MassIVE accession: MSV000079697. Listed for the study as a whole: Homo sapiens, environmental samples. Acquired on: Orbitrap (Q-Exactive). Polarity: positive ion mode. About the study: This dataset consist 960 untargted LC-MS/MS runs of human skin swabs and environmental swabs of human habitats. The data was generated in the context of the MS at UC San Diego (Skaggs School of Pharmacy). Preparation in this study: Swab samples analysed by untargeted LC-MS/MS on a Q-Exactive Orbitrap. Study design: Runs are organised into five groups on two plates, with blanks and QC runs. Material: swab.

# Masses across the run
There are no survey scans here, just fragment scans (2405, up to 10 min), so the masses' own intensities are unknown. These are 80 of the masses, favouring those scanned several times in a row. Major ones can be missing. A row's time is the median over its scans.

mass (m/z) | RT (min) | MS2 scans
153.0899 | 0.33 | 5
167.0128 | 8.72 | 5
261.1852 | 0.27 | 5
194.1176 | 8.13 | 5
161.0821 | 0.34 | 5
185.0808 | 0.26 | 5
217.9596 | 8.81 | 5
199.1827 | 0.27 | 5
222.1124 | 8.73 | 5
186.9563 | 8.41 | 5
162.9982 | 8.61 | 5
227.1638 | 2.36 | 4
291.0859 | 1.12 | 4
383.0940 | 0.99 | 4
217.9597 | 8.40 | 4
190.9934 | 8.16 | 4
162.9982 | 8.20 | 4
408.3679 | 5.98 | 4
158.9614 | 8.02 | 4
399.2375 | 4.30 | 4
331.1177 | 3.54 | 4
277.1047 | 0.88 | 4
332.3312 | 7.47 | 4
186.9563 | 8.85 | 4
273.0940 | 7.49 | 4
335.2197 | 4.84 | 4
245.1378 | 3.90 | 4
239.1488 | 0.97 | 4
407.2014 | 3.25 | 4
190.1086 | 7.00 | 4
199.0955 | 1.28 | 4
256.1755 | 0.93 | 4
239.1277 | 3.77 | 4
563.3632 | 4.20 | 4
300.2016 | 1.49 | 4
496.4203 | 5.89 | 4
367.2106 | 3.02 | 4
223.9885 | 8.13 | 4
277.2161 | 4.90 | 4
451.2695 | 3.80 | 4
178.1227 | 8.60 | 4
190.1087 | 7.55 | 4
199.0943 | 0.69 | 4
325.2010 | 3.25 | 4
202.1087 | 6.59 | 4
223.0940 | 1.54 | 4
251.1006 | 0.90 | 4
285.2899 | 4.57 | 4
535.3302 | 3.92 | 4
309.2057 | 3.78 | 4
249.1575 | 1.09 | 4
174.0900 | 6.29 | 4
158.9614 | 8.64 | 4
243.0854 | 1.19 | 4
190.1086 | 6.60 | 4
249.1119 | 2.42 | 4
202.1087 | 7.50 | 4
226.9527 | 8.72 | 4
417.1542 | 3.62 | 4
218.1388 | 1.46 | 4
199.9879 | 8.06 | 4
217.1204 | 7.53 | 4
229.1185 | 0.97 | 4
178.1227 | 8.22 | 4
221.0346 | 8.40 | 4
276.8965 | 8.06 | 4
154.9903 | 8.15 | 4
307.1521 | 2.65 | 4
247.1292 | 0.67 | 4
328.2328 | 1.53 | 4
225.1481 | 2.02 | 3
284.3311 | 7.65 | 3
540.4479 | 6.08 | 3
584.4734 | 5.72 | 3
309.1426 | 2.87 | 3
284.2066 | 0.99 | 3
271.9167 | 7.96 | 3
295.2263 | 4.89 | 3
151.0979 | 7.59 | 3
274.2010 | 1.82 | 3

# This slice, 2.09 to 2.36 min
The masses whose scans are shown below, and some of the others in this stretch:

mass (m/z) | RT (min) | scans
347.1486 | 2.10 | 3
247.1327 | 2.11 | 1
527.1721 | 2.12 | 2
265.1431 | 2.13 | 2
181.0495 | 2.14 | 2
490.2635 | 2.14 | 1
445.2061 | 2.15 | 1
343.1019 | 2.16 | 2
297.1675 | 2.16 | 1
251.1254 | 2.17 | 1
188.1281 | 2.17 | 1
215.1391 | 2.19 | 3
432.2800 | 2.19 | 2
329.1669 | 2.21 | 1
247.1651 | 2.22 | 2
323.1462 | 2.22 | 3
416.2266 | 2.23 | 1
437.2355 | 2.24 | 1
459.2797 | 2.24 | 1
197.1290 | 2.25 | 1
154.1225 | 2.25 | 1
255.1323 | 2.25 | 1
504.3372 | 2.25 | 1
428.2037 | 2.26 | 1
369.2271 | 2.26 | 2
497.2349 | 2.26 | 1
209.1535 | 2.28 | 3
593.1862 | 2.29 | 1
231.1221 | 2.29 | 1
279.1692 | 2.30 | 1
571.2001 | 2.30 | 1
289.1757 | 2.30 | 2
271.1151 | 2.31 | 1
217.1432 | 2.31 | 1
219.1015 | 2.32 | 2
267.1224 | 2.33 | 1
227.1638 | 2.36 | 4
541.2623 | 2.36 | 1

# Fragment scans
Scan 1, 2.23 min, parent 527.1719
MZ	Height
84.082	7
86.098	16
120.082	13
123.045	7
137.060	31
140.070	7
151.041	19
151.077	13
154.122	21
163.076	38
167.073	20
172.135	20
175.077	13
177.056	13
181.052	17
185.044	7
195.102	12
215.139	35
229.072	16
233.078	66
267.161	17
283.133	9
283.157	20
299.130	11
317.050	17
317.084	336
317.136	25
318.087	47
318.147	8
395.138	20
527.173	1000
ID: C22H32NaO13+; most likely C22H32O13 as [M+Na]+. No structure assigned. This scan alone may not settle the call. (p = 0.88)

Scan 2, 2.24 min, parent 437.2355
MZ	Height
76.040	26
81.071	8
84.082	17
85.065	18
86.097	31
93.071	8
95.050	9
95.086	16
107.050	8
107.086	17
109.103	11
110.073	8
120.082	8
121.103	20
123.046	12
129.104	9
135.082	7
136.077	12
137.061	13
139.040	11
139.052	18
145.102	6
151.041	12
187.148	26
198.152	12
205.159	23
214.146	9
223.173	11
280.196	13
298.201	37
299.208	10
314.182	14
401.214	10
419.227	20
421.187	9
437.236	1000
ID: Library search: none. No confident formula. Losses from the precursor: 2 H2O to 401.214. Small ions: 107.086 C8H11+, 95.086 C7H11+, 86.097 C5H12N+, 85.065 C5H9O+, 76.040 C2H6NO2+. Possible markers: 86.097 (leucine or isoleucine immonium).

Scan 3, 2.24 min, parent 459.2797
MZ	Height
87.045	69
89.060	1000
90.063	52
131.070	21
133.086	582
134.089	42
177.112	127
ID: Peaks explained: 177.112 C8H17O4+, 133.086 C6H13O3+, 89.060 C4H9O2+, 87.045 C4H7O2+. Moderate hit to decaethylene glycol, OCCOCCOCCOCCOCCOCCOCCOCCOCCOCCO; C20H42O11 as [M+H]+. The formula is firmer than the structure. Belongs to Organic oxygen compounds > Organooxygen compounds.

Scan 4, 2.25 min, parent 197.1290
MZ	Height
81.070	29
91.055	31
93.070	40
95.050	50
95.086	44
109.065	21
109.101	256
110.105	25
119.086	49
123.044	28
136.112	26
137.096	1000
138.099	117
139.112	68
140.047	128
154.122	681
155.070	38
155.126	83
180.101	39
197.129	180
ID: C10H17N2O2+; most likely C10H16N2O2 as [M+H]+. No structure assigned. (p = 0.72)

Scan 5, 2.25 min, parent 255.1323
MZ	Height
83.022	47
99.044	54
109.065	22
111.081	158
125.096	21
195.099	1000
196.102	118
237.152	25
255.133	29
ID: Tentative composition C12H19N2O4+. This spectrum alone may not be enough to confirm it. Much of the strong signal is not assigned to this ion.

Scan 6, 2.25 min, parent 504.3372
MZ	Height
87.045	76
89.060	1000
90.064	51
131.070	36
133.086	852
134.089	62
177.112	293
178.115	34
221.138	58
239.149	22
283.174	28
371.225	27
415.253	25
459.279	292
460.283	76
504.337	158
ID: Fragment formulas: 459.279 C20H43O11+, 221.138 C10H21O5+, 177.112 C8H17O4+, 133.086 C6H13O3+, 89.060 C4H9O2+, 87.045 C4H7O2+. Tentatively CCOCCOCCOCCOCCOCCOCCOCCOCCOCCOCCO (C22H46O11, [M+NH4]+). (p = 0.64). Likely class: Organooxygen compounds.
Possible structures for C22H46O11 [M+NH4]+ (probability):
- 0.64 CCOCCOCCOCCOCCOCCOCCOCCOCCOCCOCCO
- 0.03 OCCOCCOCCOCCOCCCCOCCOCCOCCOCCOCCO
- 0.33 something else

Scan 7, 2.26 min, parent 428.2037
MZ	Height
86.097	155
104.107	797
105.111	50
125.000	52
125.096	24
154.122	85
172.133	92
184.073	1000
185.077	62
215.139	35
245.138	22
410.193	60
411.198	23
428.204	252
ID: Peaks explained: 184.073 C5H15NO4P+, 104.107 C5H14NO+, 86.097 C5H12N+. Likely the lipid LPC 9:1;O2 (C17H34NO9P, [M+H]+). (p = 0.77)

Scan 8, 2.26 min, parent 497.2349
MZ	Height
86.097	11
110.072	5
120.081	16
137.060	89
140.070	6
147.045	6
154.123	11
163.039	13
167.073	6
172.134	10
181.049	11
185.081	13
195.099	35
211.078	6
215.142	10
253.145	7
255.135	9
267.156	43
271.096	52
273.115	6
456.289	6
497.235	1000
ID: Elutes with scan 3, and the two masses fit one molecule, C20H42O11, as [M+H]+ there and [M+K]+ here. Going by this scan only: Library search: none. No confident formula. Small ions: 172.134 C9H18NO2+, 154.123 C9H16NO+, 120.081 C8H10N+, 86.097 C5H12N+. Possible markers: 120.081 (phenylalanine immonium).

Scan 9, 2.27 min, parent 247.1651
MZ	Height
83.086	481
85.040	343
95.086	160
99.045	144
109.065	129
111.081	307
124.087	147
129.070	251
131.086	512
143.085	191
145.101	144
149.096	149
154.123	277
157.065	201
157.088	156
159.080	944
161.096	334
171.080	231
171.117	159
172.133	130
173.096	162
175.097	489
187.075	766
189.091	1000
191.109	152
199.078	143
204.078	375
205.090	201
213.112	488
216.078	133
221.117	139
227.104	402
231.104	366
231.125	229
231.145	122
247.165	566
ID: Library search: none. No confident formula. Losses from the precursor: C2H5NO2 to 172.133. Small ions: 124.087 C6H10N3+, 111.081 C7H11O+, 95.086 C7H11+, 85.040 C3H5N2O+, 83.086 C6H11+.

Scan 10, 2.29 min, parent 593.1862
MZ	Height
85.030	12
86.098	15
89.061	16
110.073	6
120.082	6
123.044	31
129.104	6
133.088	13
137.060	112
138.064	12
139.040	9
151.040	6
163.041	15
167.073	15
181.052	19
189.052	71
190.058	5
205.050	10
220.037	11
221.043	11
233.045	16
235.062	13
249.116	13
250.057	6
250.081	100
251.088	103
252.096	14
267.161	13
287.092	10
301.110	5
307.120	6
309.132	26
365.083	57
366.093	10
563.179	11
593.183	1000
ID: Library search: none. No confident formula. Small ions: 139.040 C7H7O3+, 123.044 C7H7O2+, 120.082 C8H10N+.

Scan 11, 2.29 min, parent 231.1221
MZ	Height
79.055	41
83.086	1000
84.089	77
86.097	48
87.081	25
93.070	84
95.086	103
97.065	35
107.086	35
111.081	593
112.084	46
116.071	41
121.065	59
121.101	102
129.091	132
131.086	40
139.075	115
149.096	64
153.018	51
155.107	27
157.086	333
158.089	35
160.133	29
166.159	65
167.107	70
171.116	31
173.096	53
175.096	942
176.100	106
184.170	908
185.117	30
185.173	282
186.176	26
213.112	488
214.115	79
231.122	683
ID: Assigned product ions: 175.096 C8H15O4+, 111.081 C7H11O+, 83.086 C6H11+. Tentative composition C11H19O5+. (p = 0.88)

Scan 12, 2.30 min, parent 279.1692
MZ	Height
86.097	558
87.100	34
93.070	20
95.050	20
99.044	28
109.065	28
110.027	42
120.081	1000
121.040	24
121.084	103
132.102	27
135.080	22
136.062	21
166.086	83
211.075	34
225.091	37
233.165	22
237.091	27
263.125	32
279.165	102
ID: Assigned ions: 166.086 C9H12NO2+, 120.081 C8H10N+, 86.097 C5H12N+. [M+H]+ of C15H22N2O3; a weak lead is H-Phe-Leu-OH, CC(C)CC(NC(=O)C(N)Cc1ccccc1)C(=O)O or something close to it. (p = 0.53) Likely class: Carboxylic acids and derivatives.

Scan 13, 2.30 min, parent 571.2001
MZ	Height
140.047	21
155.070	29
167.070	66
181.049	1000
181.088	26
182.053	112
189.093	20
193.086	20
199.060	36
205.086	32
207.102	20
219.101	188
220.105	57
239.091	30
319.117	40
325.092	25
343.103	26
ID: Fragment formulas: 219.101 C13H15O3+, 181.049 C9H9O4+, 167.070 C9H11O3+. C26H35O14+; most likely C26H34O14 as [M+H]+. No structure assigned. (p = 0.88)

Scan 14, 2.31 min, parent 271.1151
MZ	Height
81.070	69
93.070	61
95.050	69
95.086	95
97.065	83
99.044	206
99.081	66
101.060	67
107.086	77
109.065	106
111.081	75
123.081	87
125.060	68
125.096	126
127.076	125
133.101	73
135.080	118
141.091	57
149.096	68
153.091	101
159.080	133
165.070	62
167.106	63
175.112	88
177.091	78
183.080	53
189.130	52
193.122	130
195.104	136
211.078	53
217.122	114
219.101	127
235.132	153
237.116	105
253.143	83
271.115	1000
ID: A weak lead: MG 8:1;O2, C11H20O6, [M+Na]+. This ion alone may not settle the call. (p = 0.66)

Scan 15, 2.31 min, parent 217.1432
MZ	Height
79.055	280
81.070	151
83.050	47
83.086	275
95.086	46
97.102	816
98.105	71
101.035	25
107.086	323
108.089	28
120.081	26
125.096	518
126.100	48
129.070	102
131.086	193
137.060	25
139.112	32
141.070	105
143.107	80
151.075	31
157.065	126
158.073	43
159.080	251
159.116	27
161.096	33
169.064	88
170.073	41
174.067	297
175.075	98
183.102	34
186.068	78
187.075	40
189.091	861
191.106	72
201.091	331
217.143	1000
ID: Assigned product ions: 107.086 C8H11+, 97.102 C7H13+, 83.086 C6H11+, 79.055 C6H7+. C11H21O4+; most likely C11H20O4 as [M+H]+. No structure assigned. (p = 0.81)

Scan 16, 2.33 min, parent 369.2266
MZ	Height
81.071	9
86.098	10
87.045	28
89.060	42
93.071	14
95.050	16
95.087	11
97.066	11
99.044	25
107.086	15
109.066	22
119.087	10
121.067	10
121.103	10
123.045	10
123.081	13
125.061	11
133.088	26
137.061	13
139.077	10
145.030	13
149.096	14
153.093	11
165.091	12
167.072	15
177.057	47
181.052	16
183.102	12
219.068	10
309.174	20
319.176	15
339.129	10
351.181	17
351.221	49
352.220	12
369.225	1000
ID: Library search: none. No confident formula. Small ions: 107.086 C8H11+, 99.044 C5H7O2+, 95.050 C6H7O+, 89.060 C4H9O2+, 87.045 C4H7O2+. Possible markers: 89.060 (polyethylene glycol unit).

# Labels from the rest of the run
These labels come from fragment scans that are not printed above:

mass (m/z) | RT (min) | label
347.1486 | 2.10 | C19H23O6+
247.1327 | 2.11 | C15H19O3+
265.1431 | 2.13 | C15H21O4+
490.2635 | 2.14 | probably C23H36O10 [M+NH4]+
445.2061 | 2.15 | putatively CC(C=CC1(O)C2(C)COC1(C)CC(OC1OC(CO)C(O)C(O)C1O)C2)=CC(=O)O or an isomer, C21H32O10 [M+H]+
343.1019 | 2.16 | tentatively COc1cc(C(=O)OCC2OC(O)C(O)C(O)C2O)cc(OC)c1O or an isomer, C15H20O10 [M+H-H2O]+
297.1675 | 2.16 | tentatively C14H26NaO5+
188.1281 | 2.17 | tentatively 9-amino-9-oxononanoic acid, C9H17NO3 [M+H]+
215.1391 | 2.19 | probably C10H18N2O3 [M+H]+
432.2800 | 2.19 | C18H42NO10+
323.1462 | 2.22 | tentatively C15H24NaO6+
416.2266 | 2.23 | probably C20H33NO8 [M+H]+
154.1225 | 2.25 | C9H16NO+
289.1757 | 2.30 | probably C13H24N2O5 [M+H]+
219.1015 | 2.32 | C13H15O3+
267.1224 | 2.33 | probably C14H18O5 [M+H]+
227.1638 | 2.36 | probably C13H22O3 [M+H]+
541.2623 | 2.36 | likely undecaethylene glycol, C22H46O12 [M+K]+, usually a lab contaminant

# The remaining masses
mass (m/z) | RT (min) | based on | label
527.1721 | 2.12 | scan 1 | probably C22H32O13 [M+Na]+
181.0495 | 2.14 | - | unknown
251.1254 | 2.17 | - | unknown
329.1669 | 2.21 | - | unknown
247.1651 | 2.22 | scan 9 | unknown
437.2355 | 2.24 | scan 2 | unknown
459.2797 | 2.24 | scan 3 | tentatively decaethylene glycol or an isomer, C20H42O11 [M+H]+, usually a lab contaminant
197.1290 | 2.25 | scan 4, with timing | probably [M+H-H2O]+ of the molecule that gives 215.1391 (C10H18N2O3)
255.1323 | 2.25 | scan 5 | tentatively C12H19N2O4+ (the spectrum may be mixed)
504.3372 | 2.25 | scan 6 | tentatively CCOCCOCCOCCOCCOCCOCCOCCOCCOCCOCCO, C22H46O11 [M+NH4]+, usually a lab contaminant
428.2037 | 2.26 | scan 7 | likely LPC 9:1;O2, C17H34NO9P [M+H]+
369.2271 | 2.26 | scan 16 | unknown
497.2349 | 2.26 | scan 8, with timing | probably [M+K]+ of the molecule that gives 459.2797 (tentatively decaethylene glycol or an isomer), usually a lab contaminant
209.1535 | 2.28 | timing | probably [M+H-H2O]+ of the molecule that gives 227.1638 (C13H22O3)
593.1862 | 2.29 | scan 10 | unknown
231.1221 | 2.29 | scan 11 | tentatively C11H19O5+
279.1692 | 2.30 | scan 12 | tentatively H-Phe-Leu-OH or an isomer, C15H22N2O3 [M+H]+
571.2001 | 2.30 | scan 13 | probably C26H34O14 [M+H]+
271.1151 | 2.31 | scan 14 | tentatively MG 8:1;O2, C11H20O6 [M+Na]+
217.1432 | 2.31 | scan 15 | probably C11H20O4 [M+H]+

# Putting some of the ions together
- At 2.19 min, 2 masses probably come from one molecule, C10H18N2O3: 215.1391 [M+H]+ and 197.1290 [M+H-H2O]+.
- At 2.24 min, 2 masses probably come from one molecule, tentatively decaethylene glycol or an isomer (C20H42O11), usually a lab contaminant: 459.2797 [M+H]+ and 497.2349 [M+K]+.
- At 2.36 min, 2 masses probably come from one molecule, C13H22O3: 227.1638 [M+H]+ and 209.1535 [M+H-H2O]+.